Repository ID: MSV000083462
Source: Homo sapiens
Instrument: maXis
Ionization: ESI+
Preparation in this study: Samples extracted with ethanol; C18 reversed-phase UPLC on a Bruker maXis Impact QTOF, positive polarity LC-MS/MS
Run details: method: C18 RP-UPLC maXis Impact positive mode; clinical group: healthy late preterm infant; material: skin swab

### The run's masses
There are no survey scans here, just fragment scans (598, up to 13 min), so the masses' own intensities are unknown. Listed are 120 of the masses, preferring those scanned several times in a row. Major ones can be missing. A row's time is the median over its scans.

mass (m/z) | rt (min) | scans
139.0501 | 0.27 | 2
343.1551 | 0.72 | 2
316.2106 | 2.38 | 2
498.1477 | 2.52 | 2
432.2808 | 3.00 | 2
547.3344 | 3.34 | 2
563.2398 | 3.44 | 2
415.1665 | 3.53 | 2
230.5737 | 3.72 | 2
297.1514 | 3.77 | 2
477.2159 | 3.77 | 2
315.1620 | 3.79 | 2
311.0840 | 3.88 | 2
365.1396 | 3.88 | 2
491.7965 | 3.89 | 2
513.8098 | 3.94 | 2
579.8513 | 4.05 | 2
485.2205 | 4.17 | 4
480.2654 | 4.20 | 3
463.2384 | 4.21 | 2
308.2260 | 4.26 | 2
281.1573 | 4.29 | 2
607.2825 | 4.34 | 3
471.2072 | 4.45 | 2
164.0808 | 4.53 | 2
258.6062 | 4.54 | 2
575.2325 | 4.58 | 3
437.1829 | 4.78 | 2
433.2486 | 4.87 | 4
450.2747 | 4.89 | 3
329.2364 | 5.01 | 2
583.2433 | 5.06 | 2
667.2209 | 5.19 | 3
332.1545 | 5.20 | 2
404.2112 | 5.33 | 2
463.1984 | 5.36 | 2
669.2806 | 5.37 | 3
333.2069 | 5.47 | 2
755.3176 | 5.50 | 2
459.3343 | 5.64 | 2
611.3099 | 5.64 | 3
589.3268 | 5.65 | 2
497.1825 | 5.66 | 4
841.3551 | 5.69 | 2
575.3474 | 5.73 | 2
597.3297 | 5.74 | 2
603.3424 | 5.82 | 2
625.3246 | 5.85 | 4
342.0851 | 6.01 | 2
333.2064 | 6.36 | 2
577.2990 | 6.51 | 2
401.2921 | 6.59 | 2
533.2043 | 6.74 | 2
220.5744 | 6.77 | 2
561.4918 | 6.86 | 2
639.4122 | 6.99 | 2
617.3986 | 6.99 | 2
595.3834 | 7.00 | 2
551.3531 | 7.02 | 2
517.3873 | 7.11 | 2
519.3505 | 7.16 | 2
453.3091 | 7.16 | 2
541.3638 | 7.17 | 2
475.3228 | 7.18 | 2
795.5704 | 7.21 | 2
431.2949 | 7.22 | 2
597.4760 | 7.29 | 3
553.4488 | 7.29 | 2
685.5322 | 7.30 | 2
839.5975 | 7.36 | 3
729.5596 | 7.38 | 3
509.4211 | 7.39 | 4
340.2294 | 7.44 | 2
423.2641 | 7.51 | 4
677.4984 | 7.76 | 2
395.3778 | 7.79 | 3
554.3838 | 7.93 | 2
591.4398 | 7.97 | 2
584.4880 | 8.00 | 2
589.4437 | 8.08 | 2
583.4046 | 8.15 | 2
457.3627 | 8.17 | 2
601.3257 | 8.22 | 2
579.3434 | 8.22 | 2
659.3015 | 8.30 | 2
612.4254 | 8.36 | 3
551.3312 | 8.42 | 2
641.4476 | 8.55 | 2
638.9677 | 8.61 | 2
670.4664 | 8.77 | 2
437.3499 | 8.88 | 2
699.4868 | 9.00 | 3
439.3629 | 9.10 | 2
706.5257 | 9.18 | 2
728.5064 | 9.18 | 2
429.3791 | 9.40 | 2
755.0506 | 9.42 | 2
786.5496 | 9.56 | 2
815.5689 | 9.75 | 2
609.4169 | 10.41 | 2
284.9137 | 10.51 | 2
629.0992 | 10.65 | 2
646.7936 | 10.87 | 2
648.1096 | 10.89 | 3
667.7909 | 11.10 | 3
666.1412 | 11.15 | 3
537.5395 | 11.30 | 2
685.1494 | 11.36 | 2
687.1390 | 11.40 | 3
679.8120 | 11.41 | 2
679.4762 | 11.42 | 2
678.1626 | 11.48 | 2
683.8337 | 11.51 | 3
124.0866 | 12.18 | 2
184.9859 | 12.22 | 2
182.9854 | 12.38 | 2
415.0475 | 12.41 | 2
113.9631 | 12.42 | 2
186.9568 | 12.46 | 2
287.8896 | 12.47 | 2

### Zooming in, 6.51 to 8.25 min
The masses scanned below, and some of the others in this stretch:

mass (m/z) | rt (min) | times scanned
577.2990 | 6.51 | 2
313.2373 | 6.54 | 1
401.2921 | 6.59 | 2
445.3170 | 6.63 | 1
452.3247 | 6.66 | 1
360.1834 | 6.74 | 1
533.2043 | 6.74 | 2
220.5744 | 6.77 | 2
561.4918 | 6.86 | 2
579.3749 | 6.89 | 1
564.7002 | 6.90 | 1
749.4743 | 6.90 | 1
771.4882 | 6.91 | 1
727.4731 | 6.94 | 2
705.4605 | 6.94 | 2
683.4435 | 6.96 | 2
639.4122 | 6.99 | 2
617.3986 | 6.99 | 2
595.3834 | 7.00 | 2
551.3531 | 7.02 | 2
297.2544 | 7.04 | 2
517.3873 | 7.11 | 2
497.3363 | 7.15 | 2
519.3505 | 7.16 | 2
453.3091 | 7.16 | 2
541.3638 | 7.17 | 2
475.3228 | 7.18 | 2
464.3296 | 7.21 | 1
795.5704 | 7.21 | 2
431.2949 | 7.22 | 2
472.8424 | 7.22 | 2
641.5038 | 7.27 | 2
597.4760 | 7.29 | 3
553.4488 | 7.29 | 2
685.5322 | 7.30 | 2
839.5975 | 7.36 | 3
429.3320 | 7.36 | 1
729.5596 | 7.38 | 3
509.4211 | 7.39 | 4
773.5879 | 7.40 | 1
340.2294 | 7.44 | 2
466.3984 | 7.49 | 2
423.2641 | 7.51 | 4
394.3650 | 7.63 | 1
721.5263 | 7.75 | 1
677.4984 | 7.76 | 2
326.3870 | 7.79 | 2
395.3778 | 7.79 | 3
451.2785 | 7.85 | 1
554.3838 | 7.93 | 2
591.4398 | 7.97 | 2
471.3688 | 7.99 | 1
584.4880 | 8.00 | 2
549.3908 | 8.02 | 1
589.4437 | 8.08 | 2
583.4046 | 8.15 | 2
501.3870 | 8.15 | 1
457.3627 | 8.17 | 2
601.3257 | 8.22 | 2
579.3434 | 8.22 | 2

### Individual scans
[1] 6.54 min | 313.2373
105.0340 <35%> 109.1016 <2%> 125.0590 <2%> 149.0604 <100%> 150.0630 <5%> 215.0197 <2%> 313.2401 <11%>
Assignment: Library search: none. Ranked ion formulas (unconfirmed): C18H33O4+, score 0.71. The first would be C18H32O4 as [M+H]+. Under C18H33O4+: fragment formulas: 149.0604 C9H9O2+, 105.0340 C7H5O+.

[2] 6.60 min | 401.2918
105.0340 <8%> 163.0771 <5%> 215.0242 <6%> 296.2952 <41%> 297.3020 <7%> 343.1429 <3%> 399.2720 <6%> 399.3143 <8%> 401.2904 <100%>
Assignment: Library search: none. Ranked ion formulas (unconfirmed): C23H37N4O2+, score 0.10.

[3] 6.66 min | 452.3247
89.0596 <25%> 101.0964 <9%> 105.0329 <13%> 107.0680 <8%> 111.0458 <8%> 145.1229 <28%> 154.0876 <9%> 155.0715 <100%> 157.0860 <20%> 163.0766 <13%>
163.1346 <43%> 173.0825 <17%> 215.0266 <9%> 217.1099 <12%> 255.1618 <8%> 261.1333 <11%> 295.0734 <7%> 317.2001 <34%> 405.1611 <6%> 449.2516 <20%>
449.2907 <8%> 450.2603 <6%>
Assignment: [M+NH4]+ of C22H42O8; best candidate, uncertain: Bis[2-(2-butoxyethoxy)ethyl] hexandioate, CCCCOCCOCCOC(=O)CCCCC(=O)OCCOCCOCCCC. Estimated probability 0.69.
Peaks: 89.0596: C4H9O2+ | 101.0964: C6H13O+ | 105.0329: C7H5O+ | 111.0458: C6H7O2+ | 145.1229: C8H17O2+ | 154.0876: C8H12NO2+ | 155.0715: C8H11O3+ | 157.0860: C8H13O3+ | 163.0766: C10H11O2+ | 163.1346: C8H19O3+ | 173.0825: C8H13O4+
Chance of each structure for C22H42O8 [M+NH4]+: Bis[2-(2-butoxyethoxy)ethyl] hexandioate, CCCCOCCOCCOC(=O)CCCCC(=O)OCCOCCOCCCC 0.69 | bis[2-[2-(2-methylpropoxy)ethoxy]ethyl] hexanedioate, CC(C)COCCOCCOC(=O)CCCCC(=O)OCCOCCOCC(C)C 0.07 | bis[2-(2-butoxyethoxy)ethyl] 3-methylpentanedioate, CCCCOCCOCCOC(=O)CC(C)CC(=O)OCCOCCOCCCC 0.03 | something else 0.21

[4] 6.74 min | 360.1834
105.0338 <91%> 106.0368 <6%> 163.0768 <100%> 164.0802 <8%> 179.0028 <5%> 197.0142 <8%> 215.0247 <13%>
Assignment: Best ion formula, uncertain: C20H26NO5+. Another ion of the same compound would help confirm this. Estimated probability 0.62.
Peaks: 105.0338: C7H5O+ | 163.0768: C10H11O2+

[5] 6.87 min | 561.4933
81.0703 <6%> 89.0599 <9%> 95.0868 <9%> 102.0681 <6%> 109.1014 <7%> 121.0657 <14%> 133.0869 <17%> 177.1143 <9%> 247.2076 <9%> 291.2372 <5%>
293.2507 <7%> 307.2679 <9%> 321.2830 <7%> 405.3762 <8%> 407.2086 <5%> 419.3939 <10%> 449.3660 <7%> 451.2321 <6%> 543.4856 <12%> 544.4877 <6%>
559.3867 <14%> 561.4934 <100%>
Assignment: The ion is C36H65O4+. A better scan would help confirm this. Estimated probability 0.96.
Peaks: 81.0703: C6H9+ | 95.0868: C7H11+ | 109.1014: C8H13+ | 121.0657: C8H9O+ | 247.2076: C17H27O+ | 293.2507: C19H33O2+ | 321.2830: C21H37O2+ | 405.3762: C27H49O2+ | 419.3939: C28H51O2+ | 449.3660: C28H49O4+ | 561.4934: C36H65O4+ precursor

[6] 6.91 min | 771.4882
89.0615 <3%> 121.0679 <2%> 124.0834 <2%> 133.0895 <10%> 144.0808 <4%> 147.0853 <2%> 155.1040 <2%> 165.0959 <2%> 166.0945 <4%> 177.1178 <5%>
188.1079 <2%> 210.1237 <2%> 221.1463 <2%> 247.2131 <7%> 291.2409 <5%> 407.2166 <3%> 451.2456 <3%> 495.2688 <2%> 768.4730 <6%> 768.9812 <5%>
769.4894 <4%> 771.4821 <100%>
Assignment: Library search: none. No formula scored well. Low-mass fragments fit 89.0615 C4H9O2+.

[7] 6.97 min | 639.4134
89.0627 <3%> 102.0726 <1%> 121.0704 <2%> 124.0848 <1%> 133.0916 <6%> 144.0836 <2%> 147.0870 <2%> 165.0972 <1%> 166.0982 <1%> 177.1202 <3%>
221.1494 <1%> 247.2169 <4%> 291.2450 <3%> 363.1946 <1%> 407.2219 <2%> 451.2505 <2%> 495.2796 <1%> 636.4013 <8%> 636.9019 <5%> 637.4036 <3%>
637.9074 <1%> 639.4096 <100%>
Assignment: Best ion formula, uncertain: C33H60NaO10+. A better scan would help confirm this.

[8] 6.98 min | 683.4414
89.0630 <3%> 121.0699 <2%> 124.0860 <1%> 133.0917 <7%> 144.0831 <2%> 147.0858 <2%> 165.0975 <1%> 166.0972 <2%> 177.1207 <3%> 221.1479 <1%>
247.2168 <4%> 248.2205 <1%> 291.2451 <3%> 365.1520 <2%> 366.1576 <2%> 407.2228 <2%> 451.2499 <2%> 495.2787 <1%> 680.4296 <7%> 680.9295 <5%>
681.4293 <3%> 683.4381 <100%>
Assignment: Best ion formula, uncertain: C35H64NaO11+. A better scan would help confirm this.

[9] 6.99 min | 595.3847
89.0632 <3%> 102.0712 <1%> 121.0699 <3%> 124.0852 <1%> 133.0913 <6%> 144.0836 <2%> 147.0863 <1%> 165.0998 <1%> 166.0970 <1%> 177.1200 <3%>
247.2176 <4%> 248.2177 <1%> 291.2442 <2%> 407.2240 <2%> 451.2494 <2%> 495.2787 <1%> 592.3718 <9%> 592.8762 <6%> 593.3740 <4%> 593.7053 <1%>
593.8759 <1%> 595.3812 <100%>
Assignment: Best ion formula, uncertain: C31H56NaO9+. A better scan would help confirm this.

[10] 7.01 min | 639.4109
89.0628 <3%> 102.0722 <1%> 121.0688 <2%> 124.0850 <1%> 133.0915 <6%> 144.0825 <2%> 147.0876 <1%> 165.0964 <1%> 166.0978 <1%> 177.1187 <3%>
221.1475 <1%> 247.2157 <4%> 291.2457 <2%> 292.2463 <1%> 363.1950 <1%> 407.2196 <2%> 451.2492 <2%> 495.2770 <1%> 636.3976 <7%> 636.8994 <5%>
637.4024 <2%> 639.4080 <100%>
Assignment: Best ion formula, uncertain: C33H60NaO10+. A better scan would help confirm this.

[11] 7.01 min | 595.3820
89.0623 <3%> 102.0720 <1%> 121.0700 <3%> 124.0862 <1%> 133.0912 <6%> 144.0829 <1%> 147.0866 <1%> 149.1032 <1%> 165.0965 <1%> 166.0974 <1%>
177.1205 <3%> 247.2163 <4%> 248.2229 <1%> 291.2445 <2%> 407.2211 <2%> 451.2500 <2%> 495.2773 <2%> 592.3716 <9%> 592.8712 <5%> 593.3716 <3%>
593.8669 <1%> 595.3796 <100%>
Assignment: Best ion formula, uncertain: C31H56NaO9+. A better scan would help confirm this.

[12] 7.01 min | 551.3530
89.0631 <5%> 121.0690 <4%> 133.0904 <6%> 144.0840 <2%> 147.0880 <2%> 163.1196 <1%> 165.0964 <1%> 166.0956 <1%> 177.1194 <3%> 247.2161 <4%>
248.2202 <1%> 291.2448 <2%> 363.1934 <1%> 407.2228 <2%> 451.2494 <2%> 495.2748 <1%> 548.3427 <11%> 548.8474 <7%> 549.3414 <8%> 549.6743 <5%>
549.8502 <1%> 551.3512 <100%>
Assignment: Best ion formula, uncertain: C29H52NaO8+. Another ion of the same compound would help confirm this.

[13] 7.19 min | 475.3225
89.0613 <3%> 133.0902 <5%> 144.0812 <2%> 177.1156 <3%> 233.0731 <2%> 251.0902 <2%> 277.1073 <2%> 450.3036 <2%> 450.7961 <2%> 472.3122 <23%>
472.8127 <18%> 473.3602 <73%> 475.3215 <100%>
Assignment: Best ion formula, uncertain: C27H43N2O5+. The call may need more than this one scan.

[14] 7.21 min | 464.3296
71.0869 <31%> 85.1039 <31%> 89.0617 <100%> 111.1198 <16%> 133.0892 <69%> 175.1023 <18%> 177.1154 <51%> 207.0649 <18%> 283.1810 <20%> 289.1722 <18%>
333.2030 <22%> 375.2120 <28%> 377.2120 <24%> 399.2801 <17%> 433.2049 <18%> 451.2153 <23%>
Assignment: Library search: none. No formula scored well. Low-mass fragments fit 89.0617 C4H9O2+, 71.0869 C5H11+.

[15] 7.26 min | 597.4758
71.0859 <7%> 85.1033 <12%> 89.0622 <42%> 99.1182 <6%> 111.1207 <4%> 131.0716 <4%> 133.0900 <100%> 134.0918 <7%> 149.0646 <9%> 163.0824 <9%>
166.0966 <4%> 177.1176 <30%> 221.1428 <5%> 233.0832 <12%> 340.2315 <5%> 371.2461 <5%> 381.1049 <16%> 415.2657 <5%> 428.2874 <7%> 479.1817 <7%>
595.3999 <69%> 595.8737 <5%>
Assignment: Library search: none. No formula scored well. Low-mass fragments fit 99.1182 C7H15+, 71.0859 C5H11+.

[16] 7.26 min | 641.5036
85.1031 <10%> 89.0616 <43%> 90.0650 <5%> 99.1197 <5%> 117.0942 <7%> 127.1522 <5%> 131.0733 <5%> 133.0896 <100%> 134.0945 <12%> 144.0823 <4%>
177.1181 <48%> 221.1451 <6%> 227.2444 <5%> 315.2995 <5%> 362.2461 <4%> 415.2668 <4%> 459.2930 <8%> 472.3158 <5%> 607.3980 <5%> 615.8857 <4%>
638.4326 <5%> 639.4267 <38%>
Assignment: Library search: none. No formula scored well. Low-mass fragments fit 89.0616 C4H9O2+, 85.1031 C6H13+.

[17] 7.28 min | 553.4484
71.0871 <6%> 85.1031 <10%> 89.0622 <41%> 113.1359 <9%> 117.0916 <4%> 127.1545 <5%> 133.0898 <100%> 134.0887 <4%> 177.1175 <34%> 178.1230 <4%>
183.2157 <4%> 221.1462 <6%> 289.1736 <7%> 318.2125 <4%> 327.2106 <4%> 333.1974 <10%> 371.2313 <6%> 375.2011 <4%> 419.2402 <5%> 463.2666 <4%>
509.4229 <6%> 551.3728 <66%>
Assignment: Best ion formula, uncertain: C28H61N2O8+. Another ion of the same compound would help confirm this. Much of the strong signal is not assigned to this ion.

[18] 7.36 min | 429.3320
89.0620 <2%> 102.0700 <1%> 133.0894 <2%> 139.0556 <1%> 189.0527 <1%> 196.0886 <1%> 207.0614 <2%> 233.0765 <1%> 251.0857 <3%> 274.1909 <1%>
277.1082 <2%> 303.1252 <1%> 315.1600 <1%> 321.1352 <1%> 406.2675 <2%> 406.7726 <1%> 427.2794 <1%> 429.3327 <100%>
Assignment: Best ion formula, uncertain: C23H45N2O5+. Another ion of the same compound would help confirm this.

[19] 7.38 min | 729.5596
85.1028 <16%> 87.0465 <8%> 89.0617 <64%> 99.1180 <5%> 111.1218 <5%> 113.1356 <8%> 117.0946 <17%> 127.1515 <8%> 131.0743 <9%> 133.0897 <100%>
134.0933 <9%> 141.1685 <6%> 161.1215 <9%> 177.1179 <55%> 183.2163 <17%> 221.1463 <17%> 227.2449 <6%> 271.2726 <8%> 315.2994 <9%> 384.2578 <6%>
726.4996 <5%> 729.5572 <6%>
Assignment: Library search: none. No formula scored well. Low-mass fragments fit 99.1180 C7H15+, 89.0617 C4H9O2+, 85.1028 C6H13+.

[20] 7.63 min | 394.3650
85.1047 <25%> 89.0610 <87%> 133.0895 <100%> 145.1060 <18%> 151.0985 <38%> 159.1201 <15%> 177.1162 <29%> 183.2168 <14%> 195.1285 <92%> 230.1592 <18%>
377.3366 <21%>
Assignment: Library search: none. No formula scored well. Losses from the precursor: NH3 to 377.3366. Low-mass fragments fit 89.0610 C4H9O2+.

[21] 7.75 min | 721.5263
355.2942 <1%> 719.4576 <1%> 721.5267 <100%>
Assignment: Best ion formula, uncertain: C40H74NaO9+. Another ion of the same compound would help confirm this.

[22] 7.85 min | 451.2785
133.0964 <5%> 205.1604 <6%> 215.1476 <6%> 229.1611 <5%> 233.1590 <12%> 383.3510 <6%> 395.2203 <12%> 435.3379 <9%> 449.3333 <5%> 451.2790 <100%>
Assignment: Best ion formula, uncertain: C27H40NaO4+. Another ion of the same compound would help confirm this.

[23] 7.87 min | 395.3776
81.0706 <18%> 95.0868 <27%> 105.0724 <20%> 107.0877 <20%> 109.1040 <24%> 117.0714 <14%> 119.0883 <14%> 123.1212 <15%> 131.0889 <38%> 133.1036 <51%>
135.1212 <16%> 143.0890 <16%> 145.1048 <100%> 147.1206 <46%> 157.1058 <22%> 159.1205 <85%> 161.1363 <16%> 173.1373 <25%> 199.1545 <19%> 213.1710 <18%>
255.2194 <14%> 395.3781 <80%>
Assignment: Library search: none. No formula scored well. Low-mass fragments fit 95.0868 C7H11+, 81.0706 C6H9+.

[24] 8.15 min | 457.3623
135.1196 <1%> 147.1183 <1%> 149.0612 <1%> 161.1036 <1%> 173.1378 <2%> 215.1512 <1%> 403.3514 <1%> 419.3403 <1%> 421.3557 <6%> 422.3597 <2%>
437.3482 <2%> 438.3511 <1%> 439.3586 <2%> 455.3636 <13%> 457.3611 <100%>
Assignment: Best ion formula, uncertain: C30H47O3+. What was isolated is the M+2 isotope of that ion.

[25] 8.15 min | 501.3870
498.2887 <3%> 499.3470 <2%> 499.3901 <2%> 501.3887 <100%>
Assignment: Best ion formula, uncertain: C30H54NaO4+. Another ion of the same compound would help confirm this.

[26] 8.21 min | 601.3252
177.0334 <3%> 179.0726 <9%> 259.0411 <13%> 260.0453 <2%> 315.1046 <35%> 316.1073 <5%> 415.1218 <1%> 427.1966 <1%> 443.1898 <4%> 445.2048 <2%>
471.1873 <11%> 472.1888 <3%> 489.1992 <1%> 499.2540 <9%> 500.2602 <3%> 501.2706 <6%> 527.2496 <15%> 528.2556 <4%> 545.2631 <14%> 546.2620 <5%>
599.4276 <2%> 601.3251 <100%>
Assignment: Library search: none. Ranked ion formulas (unconfirmed): C30H49O12+, score 0.09. Losses from the precursor: C4H8 to 545.2631.

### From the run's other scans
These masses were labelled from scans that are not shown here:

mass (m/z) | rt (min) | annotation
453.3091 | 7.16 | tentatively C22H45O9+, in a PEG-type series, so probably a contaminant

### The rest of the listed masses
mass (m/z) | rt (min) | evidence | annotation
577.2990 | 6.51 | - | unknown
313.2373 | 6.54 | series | likely a PEG-type polymer or detergent, one of a series with steps of C2H4O
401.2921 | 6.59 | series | likely a PEG-type polymer or detergent, one of a series with steps of C2H4O
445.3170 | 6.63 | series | likely a PEG-type polymer or detergent, one of a series with steps of C2H4O
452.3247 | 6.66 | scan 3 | tentatively Bis[2-(2-butoxyethoxy)ethyl] hexandioate, C22H42O8 [M+NH4]+, usually a lab contaminant
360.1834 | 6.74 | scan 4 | tentatively C20H26NO5+
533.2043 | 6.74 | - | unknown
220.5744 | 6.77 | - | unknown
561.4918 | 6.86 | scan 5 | probably C36H65O4+
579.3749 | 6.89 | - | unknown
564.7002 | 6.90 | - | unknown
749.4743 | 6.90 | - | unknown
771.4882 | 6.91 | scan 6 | unknown
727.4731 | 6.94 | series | likely a PEG-type polymer or detergent, one of a series with steps of C2H4O
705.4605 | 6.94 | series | likely a PEG-type polymer or detergent, one of a series with steps of C2H4O
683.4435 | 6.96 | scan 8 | tentatively C35H64NaO11+, in a PEG-type series, so probably a contaminant
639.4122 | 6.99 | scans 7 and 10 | tentatively C33H60NaO10+
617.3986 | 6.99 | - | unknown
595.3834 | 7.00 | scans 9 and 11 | tentatively C31H56NaO9+
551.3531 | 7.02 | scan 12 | tentatively C29H52NaO8+
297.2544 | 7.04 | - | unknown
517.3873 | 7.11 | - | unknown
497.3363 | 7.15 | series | likely a PEG-type polymer or detergent, one of a series with steps of C2H4O
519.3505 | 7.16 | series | likely a PEG-type polymer or detergent, one of a series with steps of C2H4O
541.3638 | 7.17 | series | likely a PEG-type polymer or detergent, one of a series with steps of C2H4O
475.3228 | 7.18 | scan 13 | tentatively C27H43N2O5+
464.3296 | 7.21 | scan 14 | unknown
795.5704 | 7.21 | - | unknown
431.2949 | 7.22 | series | likely a PEG-type polymer or detergent, one of a series with steps of C2H4O
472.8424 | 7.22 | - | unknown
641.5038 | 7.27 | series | likely a PEG-type polymer or detergent, one of a series with steps of C2H4O
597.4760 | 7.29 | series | likely a PEG-type polymer or detergent, one of a series with steps of C2H4O
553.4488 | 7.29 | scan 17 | tentatively C28H61N2O8+ (the spectrum may be mixed)
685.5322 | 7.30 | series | likely a PEG-type polymer or detergent, one of a series with steps of C2H4O
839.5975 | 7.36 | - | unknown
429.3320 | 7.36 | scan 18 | tentatively C23H45N2O5+
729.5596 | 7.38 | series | likely a PEG-type polymer or detergent, one of a series with steps of C2H4O
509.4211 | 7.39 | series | likely a PEG-type polymer or detergent, one of a series with steps of C2H4O
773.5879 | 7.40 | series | likely a PEG-type polymer or detergent, one of a series with steps of C2H4O
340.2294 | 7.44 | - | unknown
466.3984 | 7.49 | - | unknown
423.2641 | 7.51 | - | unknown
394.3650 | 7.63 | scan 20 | unknown
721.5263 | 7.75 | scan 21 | tentatively C40H74NaO9+
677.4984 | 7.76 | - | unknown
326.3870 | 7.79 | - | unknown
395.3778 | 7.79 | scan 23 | unknown
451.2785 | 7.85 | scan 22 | tentatively C27H40NaO4+
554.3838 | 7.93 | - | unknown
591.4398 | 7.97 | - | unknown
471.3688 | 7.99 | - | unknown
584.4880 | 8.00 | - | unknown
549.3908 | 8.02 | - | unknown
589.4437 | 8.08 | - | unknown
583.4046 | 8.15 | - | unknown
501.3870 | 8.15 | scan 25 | tentatively C30H54NaO4+
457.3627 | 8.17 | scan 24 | perhaps an isotope peak of C30H47O3+
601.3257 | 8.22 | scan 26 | unknown
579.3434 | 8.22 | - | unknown